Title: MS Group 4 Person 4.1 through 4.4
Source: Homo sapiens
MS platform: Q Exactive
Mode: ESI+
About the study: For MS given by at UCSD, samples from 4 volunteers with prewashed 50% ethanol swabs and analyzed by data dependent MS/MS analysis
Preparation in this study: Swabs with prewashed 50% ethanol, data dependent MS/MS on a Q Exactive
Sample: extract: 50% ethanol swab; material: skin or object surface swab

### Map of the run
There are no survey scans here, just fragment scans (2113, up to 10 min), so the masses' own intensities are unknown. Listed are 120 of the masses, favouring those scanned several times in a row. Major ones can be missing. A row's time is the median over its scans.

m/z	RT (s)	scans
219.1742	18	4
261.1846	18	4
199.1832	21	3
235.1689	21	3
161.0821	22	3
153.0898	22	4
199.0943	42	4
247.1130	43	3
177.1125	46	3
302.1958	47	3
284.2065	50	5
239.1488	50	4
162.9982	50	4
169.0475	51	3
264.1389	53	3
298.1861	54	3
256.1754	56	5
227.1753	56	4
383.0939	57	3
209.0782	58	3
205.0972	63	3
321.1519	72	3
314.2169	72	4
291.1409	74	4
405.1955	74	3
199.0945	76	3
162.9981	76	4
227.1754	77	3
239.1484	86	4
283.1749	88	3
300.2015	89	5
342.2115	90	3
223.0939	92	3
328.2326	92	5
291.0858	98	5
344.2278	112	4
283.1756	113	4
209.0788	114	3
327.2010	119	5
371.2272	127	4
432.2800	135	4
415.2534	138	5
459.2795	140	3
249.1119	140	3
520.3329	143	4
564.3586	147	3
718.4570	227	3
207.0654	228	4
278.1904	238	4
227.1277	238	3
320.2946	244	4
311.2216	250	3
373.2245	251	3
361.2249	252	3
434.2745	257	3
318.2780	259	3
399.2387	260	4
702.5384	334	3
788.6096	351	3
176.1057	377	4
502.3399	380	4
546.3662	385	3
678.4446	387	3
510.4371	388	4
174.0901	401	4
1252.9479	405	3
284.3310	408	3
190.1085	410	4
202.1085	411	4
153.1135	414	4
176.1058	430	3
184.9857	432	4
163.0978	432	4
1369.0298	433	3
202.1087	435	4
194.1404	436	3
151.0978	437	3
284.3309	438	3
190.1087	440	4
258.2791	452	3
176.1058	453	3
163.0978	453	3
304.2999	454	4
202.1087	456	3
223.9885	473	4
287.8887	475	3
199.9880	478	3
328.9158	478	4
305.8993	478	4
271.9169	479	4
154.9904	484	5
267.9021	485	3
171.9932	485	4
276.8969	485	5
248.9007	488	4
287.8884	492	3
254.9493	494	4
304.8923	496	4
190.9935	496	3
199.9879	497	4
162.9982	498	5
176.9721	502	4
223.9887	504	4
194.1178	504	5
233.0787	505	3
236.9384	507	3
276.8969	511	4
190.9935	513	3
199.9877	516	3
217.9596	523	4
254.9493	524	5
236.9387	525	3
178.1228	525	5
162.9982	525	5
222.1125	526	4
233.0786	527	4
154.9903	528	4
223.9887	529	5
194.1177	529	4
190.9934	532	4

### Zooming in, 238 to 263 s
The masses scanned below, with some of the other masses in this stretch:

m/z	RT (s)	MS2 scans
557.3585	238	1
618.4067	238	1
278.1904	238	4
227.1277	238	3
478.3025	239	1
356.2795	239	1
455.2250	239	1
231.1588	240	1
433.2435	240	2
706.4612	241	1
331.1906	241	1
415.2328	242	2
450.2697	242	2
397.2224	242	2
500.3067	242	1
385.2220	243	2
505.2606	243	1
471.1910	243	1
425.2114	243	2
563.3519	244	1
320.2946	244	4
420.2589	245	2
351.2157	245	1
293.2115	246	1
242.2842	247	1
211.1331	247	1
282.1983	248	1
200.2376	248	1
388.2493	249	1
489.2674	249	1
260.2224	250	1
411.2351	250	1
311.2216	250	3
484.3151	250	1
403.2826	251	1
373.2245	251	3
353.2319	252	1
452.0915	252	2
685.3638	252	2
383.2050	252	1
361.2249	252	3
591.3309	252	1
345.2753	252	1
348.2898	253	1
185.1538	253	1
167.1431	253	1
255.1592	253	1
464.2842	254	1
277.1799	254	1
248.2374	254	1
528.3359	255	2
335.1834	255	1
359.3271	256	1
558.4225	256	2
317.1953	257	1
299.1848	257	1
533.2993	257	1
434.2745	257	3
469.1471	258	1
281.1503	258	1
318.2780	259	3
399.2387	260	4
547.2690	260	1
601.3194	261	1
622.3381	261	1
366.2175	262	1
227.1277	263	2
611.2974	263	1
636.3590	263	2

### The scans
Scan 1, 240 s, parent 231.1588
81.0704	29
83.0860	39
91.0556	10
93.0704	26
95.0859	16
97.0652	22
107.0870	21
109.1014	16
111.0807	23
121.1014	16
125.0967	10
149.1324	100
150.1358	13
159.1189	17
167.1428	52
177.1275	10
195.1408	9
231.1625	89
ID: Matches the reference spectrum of Dodecanedioic acid. Formula C12H22O4, ion [M+H]+, structure O=C(O)CCCCCCCCCCC(=O)O. Shorthand FA 12:1;O2. Branching and double-bond position are not determined by this spectrum.
Fragment ions:
  81.0704: C6H9+
  83.0860: C6H11+
  93.0704: C7H9+
  95.0859: C7H11+
  97.0652: C6H9O+
  109.1014: C8H13+
  111.0807: C7H11O+
  121.1014: C9H13+
  125.0967: C8H13O+
  149.1324: C11H17+
  167.1428: C11H19O+
  177.1275: C12H17O+

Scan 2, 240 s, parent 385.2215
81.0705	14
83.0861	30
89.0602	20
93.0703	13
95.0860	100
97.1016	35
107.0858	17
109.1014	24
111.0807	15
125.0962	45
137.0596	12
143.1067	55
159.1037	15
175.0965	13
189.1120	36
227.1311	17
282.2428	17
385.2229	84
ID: Composition C20H33O7+; not identified further. Another ion of the same compound would help confirm this.
Fragment ions:
  81.0705: C6H9+
  83.0861: C6H11+
  89.0602: C4H9O2+
  93.0703: C7H9+
  95.0860: C7H11+
  97.1016: C7H13+
  107.0858: C8H11+
  109.1014: C8H13+
  111.0807: C7H11O+
  125.0962: C8H13O+
  137.0596: C8H9O2+
  143.1067: C8H15O2+
  175.0965: C8H15O4+
  189.1120: C9H17O4+
  385.2229: C20H33O7+ (precursor)

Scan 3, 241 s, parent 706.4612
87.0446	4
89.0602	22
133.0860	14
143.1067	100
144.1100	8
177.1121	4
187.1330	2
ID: C32H68NO15+; most likely C32H64O15 as [M+NH4]+. No structure assigned.
Fragment ions:
  89.0602: C4H9O2+
  143.1067: C8H15O2+
Ranked candidates for C32H64O15 [M+NH4]+:
  CCCCCC(=O)OCCOCCOCCOCCOCCOCCOCCOCCOCCOCCOCCOCCOCCO (in silico), p=0.18
  something else, p=0.82

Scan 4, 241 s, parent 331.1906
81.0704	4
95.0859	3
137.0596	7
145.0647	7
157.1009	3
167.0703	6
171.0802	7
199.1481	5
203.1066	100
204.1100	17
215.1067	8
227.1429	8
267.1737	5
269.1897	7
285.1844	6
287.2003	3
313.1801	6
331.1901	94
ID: Composition C20H27O4+; not identified further.
Fragment ions:
  137.0596: C8H9O2+
  145.0647: C10H9O+
  167.0703: C9H11O3+
  171.0802: C12H11O+
  199.1481: C15H19+
  203.1066: C13H15O2+
  215.1067: C14H15O2+
  227.1429: C16H19O+
  267.1737: C19H23O+
  269.1897: C19H25O+
  285.1844: C19H25O2+
  313.1801: C20H25O3+
  331.1901: C20H27O4+ (precursor)

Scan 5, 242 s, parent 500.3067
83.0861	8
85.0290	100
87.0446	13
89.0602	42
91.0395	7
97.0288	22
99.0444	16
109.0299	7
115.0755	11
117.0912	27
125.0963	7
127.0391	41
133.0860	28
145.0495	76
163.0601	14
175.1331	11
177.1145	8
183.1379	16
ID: C22H46NO11+; most likely C22H42O11 as [M+NH4]+. No structure assigned.
Fragment ions:
  83.0861: C6H11+
  85.0290: C4H5O2+
  87.0446: C4H7O2+
  89.0602: C4H9O2+
  91.0395: C3H7O3+
  97.0288: C5H5O2+
  99.0444: C5H7O2+
  115.0755: C6H11O2+
  117.0912: C6H13O2+
  125.0963: C8H13O+
  127.0391: C6H7O3+
  145.0495: C6H9O4+
  163.0601: C6H11O5+
  175.1331: C9H19O3+
  183.1379: C11H19O2+

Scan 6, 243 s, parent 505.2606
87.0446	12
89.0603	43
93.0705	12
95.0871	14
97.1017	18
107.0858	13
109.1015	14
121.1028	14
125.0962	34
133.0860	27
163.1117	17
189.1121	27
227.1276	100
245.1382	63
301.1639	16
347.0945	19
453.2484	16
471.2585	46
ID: Appears at about the same time as scan 5, and together they fit one molecule, C22H42O11, as [M+NH4]+ there and [M+Na]+ here. Without that clue: Small ions: 125.0962 C8H13O+, 109.1015 C8H13+, 107.0858 C8H11+, 97.1017 C7H13+, 93.0705 C7H9+, 89.0603 C4H9O2+, 87.0446 C4H7O2+. Candidate ion formulas, none certain: C28H41O6S+ 0.09. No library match.

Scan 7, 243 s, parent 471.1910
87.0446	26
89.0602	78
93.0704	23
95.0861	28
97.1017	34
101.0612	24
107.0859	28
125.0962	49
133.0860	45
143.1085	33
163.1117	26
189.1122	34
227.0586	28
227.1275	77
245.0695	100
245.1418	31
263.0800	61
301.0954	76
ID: Small ions: 107.0859 C8H11+, 97.1017 C7H13+, 95.0861 C7H11+, 93.0704 C7H9+, 89.0602 C4H9O2+, 87.0446 C4H7O2+. No confident formula. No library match.

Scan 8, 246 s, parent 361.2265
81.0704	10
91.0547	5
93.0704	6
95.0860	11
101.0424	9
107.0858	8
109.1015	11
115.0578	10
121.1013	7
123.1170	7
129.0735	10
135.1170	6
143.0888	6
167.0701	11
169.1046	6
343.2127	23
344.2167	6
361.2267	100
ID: Small ions: 135.1170 C10H15+, 123.1170 C9H15+, 121.1013 C9H13+, 109.1015 C8H13+, 107.0858 C8H11+, 95.0860 C7H11+, 93.0704 C7H9+, 91.0547 C7H7+, 81.0704 C6H9+. No confident formula. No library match.

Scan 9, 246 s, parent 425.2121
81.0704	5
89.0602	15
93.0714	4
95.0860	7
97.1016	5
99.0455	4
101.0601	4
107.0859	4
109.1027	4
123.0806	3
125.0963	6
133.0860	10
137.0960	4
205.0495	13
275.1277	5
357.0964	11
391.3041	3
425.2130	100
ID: Ion formula probably C20H34NaO8+. Another ion of the same compound would help confirm this.
Fragment ions:
  81.0704: C6H9+
  89.0602: C4H9O2+
  95.0860: C7H11+
  97.1016: C7H13+
  101.0601: C5H9O2+
  107.0859: C8H11+
  123.0806: C8H11O+
  125.0963: C8H13O+
  137.0960: C9H13O+
  205.0495: C11H9O4+
  425.2130: C20H34NaO8+ (precursor)

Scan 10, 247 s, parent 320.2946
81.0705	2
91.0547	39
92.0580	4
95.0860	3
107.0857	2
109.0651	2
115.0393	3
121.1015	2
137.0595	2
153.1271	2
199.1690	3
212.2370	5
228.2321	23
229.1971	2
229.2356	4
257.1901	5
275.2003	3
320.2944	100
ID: C21H38NO+; most likely C21H38NO as [M]+. No structure assigned. Likely class: Benzene and substituted derivatives.
Fragment ions:
  81.0705: C6H9+
  91.0547: C7H7+
  95.0860: C7H11+
  107.0857: C8H11+
  109.0651: C7H9O+
  121.1015: C9H13+
  153.1271: C10H17O+
  212.2370: C14H30N+
  228.2321: C14H30NO+
  320.2944: C21H38NO+ (precursor)
Ranked candidates for C21H38NO [M]+:
  benzyl-(2-hydroxydodecyl)-dimethylazanium, CCCCCCCCCCC(O)C[N+](C)(C)Cc1ccccc1, p=0.22
  something else, p=0.78

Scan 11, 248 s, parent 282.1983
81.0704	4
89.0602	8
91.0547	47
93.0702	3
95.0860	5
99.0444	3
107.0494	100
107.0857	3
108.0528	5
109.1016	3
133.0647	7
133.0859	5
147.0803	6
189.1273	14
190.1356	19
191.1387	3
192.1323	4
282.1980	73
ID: Small ions: 91.0547 C7H7+. No confident formula. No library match.

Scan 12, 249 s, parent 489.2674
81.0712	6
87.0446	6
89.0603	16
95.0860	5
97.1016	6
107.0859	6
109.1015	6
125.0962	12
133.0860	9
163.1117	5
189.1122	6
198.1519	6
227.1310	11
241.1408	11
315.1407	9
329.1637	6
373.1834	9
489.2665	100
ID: C22H42NaO10+; most likely C22H42O10 as [M+Na]+. No structure assigned. Another ion of the same compound would help confirm this.
Fragment ions:
  87.0446: C4H7O2+
  89.0603: C4H9O2+
  95.0860: C7H11+
  97.1016: C7H13+
  107.0859: C8H11+
  109.1015: C8H13+
  125.0962: C8H13O+
  163.1117: C11H15O+
  189.1122: C9H17O4+
  241.1408: C11H22NaO4+
  315.1407: C13H24NaO7+
  373.1834: C16H30NaO8+
  489.2665: C22H42NaO10+ (precursor)

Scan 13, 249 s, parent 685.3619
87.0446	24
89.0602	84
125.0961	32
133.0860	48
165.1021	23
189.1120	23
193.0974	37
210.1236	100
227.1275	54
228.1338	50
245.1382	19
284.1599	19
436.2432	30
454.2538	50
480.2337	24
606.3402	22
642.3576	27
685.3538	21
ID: Losses from the precursor: HNCO to 642.3576. Small ions: 89.0602 C4H9O2+, 87.0446 C4H7O2+. No confident formula. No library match.

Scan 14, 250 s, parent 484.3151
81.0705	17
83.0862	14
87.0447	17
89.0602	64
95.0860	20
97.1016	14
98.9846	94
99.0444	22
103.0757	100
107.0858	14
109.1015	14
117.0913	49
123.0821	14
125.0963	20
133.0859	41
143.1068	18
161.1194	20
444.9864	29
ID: Small ions: 143.1068 C8H15O2+, 125.0963 C8H13O+, 117.0913 C6H13O2+, 109.1015 C8H13+, 107.0858 C8H11+, 103.0757 C5H11O2+, 99.0444 C5H7O2+, 97.1016 C7H13+, 95.0860 C7H11+, 89.0602 C4H9O2+, 87.0447 C4H7O2+, 83.0862 C6H11+, 81.0705 C6H9+. No confident formula. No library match.

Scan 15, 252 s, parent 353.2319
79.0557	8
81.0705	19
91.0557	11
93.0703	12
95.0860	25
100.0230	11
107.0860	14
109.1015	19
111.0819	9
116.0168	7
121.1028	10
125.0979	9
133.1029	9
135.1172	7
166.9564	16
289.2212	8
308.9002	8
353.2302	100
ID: Small ions: 135.1172 C10H15+, 109.1015 C8H13+, 107.0860 C8H11+, 95.0860 C7H11+, 93.0703 C7H9+, 81.0705 C6H9+. Candidate ion formulas, none certain: C20H33O5+ 0.18. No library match.

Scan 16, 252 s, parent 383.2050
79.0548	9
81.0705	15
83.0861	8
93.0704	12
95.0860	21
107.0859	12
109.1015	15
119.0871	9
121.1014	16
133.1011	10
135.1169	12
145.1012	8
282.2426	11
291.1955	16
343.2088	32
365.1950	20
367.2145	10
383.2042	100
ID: Losses from the precursor: H2O to 365.1950. Small ions: 145.1012 C11H13+, 135.1169 C10H15+, 121.1014 C9H13+, 109.1015 C8H13+, 107.0859 C8H11+, 95.0860 C7H11+, 93.0704 C7H9+, 83.0861 C6H11+, 81.0705 C6H9+, 79.0548 C6H7+. No confident formula. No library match.

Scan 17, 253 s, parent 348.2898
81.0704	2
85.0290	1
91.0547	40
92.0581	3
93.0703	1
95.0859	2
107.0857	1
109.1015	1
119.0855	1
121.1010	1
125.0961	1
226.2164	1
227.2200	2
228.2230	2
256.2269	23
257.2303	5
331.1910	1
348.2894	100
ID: C22H38NO2+; most likely C22H38NO2 as [M]+. No structure assigned.
Fragment ions:
  81.0704: C6H9+
  91.0547: C7H7+
  256.2269: C15H30NO2+
  348.2894: C22H38NO2+ (precursor)
Ranked candidates for C22H38NO2 [M]+:
  C[N+](C)(CCCCCCCCCCCCC(=O)O)Cc1ccccc1 (in silico), p=0.19
  something else, p=0.81

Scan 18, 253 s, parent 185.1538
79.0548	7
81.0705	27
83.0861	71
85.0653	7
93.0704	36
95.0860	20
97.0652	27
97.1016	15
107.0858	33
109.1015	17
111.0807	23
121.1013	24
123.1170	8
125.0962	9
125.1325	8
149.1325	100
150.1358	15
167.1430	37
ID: [M+H]+ of C11H20O2; probably delta-Undecalactone, CCCCCCC1CCCC(=O)O1 or a near isomer.
Fragment ions:
  79.0548: C6H7+
  81.0705: C6H9+
  83.0861: C6H11+
  85.0653: C5H9O+
  93.0704: C7H9+
  95.0860: C7H11+
  97.0652: C6H9O+
  97.1016: C7H13+
  107.0858: C8H11+
  109.1015: C8H13+
  111.0807: C7H11O+
  121.1013: C9H13+
  123.1170: C9H15+
  125.0962: C8H13O+
  125.1325: C9H17+
  149.1325: C11H17+
  167.1430: C11H19O+
Ranked candidates:
  delta-Undecalactone, CCCCCCC1CCCC(=O)O1 as [M+H]+, p=0.24
  3S-hydroxy-undecanoic acid, CCCCCCCCC(O)CC(=O)O as [M+H-H2O]+, p=0.05
  gamma-Undecalactone, CCCCCCCC1CCC(=O)O1 as [M+H]+, p=0.05
  CCCCCCC1(C)CCC(=O)O1 as [M+H]+, p=0.04
  something else, p=0.62

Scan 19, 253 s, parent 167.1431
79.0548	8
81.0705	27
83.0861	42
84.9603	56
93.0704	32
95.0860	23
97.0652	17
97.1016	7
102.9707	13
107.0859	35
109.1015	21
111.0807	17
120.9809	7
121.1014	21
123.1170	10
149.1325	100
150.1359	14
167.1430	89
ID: Elutes with scan 18, and the two masses fit one molecule, C11H20O2, as [M+H]+ there and [M+H-H2O]+ here. That would make the ion C11H19O+.
Fragment ions:
  79.0548: C6H7+
  81.0705: C6H9+
  83.0861: C6H11+
  93.0704: C7H9+
  95.0860: C7H11+
  97.0652: C6H9O+
  97.1016: C7H13+
  107.0859: C8H11+
  109.1015: C8H13+
  111.0807: C7H11O+
  121.1014: C9H13+
  123.1170: C9H15+
  149.1325: C11H17+
  167.1430: C11H19O+ (precursor)

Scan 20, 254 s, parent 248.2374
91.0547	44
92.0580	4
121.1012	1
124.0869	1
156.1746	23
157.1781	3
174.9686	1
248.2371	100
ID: Composition C17H30N+; not identified further.
Fragment ions:
  91.0547: C7H7+
  156.1746: C10H22N+
  248.2371: C17H30N+ (precursor)

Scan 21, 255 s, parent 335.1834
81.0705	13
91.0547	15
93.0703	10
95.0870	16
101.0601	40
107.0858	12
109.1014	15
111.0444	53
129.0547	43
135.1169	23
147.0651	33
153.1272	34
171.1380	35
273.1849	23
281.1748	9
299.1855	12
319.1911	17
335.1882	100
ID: Small ions: 135.1169 C10H15+, 111.0444 C6H7O2+, 109.1014 C8H13+, 107.0858 C8H11+, 101.0601 C5H9O2+, 93.0703 C7H9+, 91.0547 C7H7+, 81.0705 C6H9+. Candidate ion formulas, none certain: C19H27O5+ 0.33. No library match.

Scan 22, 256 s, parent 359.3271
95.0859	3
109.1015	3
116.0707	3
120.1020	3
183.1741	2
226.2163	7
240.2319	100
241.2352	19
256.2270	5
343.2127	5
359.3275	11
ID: [M]+ of C20H43N2O3; probably CCCCCCCCCCCC(=O)NCCC[N+](C)(C)CC(O)CO or a near isomer.
Fragment ions:
  226.2163: C14H28NO+
  240.2319: C15H30NO+
  256.2270: C15H30NO2+
  359.3275: C20H43N2O3+ (precursor)

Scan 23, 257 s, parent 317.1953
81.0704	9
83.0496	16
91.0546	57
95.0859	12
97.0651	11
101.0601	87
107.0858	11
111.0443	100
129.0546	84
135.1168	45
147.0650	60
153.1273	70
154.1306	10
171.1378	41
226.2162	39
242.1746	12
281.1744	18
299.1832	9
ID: C16H29O6+; most likely C16H28O6 as [M+H]+. No structure assigned.
Fragment ions:
  81.0704: C6H9+
  83.0496: C5H7O+
  91.0546: C7H7+
  95.0859: C7H11+
  97.0651: C6H9O+
  101.0601: C5H9O2+
  107.0858: C8H11+
  111.0443: C6H7O2+
  129.0546: C6H9O3+
  135.1168: C10H15+
  147.0650: C6H11O4+
  153.1273: C10H17O+
  171.1378: C10H19O2+
  281.1744: C16H25O4+

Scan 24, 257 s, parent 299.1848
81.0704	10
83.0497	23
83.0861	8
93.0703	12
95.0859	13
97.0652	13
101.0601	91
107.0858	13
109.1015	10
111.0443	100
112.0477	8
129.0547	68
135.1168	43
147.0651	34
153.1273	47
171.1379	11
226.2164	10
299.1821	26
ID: Appears at about the same time as scan 23, and the two masses fit one molecule, C16H28O6, as [M+H]+ there and [M+H-H2O]+ here. The ion is then C16H27O5+.
Fragment ions:
  81.0704: C6H9+
  83.0497: C5H7O+
  83.0861: C6H11+
  93.0703: C7H9+
  95.0859: C7H11+
  97.0652: C6H9O+
  101.0601: C5H9O2+
  107.0858: C8H11+
  109.1015: C8H13+
  111.0443: C6H7O2+
  129.0547: C6H9O3+
  135.1168: C10H15+
  147.0651: C6H11O4+
  153.1273: C10H17O+
  171.1379: C10H19O2+

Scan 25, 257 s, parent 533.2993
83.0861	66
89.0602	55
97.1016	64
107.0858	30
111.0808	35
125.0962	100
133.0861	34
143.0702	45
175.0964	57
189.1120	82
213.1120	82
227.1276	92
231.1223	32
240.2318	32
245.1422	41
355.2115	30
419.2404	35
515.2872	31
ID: Small ions: 111.0808 C7H11O+, 107.0858 C8H11+, 97.1016 C7H13+, 89.0602 C4H9O2+, 83.0861 C6H11+. No confident formula. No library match.

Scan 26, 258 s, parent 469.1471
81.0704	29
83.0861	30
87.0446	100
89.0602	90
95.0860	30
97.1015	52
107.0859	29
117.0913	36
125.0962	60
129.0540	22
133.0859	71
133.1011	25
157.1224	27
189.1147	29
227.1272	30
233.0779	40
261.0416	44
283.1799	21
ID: Small ions: 125.0962 C8H13O+, 117.0913 C6H13O2+, 107.0859 C8H11+, 97.1015 C7H13+, 95.0860 C7H11+, 89.0602 C4H9O2+, 87.0446 C4H7O2+, 83.0861 C6H11+, 81.0704 C6H9+. No confident formula. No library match.

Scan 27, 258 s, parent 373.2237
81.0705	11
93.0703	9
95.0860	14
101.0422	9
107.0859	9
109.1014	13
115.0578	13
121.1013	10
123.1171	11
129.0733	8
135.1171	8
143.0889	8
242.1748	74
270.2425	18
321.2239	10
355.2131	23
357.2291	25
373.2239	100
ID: Losses from the precursor: H2O to 355.2131. Small ions: 135.1171 C10H15+, 123.1171 C9H15+, 121.1013 C9H13+, 109.1014 C8H13+, 107.0859 C8H11+, 95.0860 C7H11+, 93.0703 C7H9+, 81.0705 C6H9+. Candidate ion formulas, none certain: C20H29N4O3+ 0.21. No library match.

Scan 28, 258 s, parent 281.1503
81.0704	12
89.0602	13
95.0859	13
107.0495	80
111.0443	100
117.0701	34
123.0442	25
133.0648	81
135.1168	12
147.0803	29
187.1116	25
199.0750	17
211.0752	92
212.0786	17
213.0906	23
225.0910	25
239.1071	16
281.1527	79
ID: Small ions: 135.1168 C10H15+, 123.0442 C7H7O2+, 117.0701 C9H9+, 111.0443 C6H7O2+, 107.0495 C7H7O+, 95.0859 C7H11+, 89.0602 C4H9O2+, 81.0704 C6H9+. No confident formula. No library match.

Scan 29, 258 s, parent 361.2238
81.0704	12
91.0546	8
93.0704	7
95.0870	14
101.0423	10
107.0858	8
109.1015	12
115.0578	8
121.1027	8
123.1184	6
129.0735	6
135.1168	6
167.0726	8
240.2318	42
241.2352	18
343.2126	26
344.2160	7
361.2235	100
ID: Small ions: 135.1168 C10H15+, 109.1015 C8H13+, 107.0858 C8H11+, 93.0704 C7H9+, 91.0546 C7H7+, 81.0704 C6H9+. No confident formula. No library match.

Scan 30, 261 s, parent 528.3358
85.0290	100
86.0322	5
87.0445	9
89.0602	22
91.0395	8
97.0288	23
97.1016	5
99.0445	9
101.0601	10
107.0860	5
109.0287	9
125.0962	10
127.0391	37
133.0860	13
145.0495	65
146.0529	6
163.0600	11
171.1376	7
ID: C24H50NO11+; most likely C24H46O11 as [M+NH4]+. No structure assigned.
Fragment ions:
  85.0290: C4H5O2+
  87.0445: C4H7O2+
  89.0602: C4H9O2+
  91.0395: C3H7O3+
  97.0288: C5H5O2+
  97.1016: C7H13+
  99.0445: C5H7O2+
  101.0601: C5H9O2+
  107.0860: C8H11+
  109.0287: C6H5O2+
  125.0962: C8H13O+
  127.0391: C6H7O3+
  145.0495: C6H9O4+
  163.0600: C6H11O5+
  171.1376: C10H19O2+
Ranked candidates for C24H46O11 [M+NH4]+:
  CCCCCCCCCCCCOC1OC(COC2OC(CO)C(O)C(O)C2O)C(O)C(O)C1O, p=0.06
  CCCCCCCCCCCCOC1OC(CO)C(OC2OC(CO)C(O)C(O)C2O)C(O)C1O, p=0.04
  something else, p=0.90

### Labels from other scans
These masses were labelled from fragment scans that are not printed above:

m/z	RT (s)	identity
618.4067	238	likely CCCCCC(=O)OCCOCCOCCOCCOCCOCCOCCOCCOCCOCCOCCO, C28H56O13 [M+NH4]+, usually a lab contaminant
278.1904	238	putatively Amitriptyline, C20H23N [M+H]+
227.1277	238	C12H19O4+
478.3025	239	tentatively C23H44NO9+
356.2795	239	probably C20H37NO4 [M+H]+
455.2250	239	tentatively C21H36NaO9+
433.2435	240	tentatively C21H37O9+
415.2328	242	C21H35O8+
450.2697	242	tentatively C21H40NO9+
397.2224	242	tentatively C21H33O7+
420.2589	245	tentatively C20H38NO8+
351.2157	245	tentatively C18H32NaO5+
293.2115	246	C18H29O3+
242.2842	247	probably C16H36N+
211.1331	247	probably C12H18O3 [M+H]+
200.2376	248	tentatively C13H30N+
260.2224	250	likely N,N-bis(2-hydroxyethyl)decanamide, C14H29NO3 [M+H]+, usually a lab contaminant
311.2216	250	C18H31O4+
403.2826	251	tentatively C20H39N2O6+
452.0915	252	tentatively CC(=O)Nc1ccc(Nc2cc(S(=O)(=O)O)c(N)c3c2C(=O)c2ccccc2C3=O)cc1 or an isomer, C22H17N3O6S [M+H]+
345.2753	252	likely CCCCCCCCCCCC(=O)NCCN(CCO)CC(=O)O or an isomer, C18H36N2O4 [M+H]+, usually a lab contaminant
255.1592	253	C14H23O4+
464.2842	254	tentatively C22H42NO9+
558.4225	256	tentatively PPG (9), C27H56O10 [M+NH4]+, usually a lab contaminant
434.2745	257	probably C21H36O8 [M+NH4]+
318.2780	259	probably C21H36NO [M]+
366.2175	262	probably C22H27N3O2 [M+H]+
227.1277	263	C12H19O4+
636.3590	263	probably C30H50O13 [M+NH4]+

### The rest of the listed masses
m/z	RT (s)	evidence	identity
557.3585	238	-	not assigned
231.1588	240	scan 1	putatively Dodecanedioic acid or an isomer, C12H22O4 [M+H]+
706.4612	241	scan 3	probably C32H64O15 [M+NH4]+
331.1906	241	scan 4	C20H27O4+
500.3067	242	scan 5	probably C22H42O11 [M+NH4]+
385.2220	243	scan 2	probably C20H33O7+
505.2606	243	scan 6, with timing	probably [M+Na]+ of the molecule that gives 500.3067 (C22H42O11)
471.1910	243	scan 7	not assigned
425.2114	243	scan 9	tentatively C20H34NaO8+
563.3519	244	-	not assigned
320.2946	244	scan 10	probably C21H38NO [M]+
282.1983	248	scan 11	not assigned
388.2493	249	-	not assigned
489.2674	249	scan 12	probably C22H42O10 [M+Na]+
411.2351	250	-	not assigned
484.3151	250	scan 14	not assigned
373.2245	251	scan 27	not assigned
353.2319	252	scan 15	not assigned
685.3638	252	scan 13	not assigned
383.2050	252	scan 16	not assigned
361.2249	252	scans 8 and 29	not assigned
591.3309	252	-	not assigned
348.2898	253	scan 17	probably C22H38NO2 [M]+
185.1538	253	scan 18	likely delta-Undecalactone or an isomer, C11H20O2 [M+H]+
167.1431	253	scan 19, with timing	probably [M+H-H2O]+ of the molecule that gives 185.1538 (likely delta-Undecalactone or an isomer)
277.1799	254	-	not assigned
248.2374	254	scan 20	C17H30N+
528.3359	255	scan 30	probably C24H46O11 [M+NH4]+
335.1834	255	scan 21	not assigned
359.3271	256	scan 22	likely CCCCCCCCCCCC(=O)NCCC[N+](C)(C)CC(O)CO or an isomer, C20H43N2O3 [M]+, usually a lab contaminant
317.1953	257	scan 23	probably C16H28O6 [M+H]+
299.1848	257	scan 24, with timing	probably [M+H-H2O]+ of the molecule that gives 317.1953 (C16H28O6)
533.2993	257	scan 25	not assigned
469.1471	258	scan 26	not assigned
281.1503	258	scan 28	not assigned
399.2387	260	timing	probably [M+H-H2O]+ of the molecule that gives 434.2745 (C21H36O8)
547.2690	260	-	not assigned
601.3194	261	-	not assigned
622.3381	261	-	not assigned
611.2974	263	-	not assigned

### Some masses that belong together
- At 242 s, 2 masses probably come from one molecule, C22H42O11: 500.3067 [M+NH4]+ and 505.2606 [M+Na]+.
- At 253 s, 2 masses probably come from one molecule, likely delta-Undecalactone or an isomer (C11H20O2): 185.1538 [M+H]+ and 167.1431 [M+H-H2O]+.
- At 257 s, 2 masses probably come from one molecule, C16H28O6: 317.1953 [M+H]+ and 299.1848 [M+H-H2O]+.
- At 257 s, 2 masses probably come from one molecule, C21H36O8: 434.2745 [M+NH4]+ and 399.2387 [M+H-H2O]+.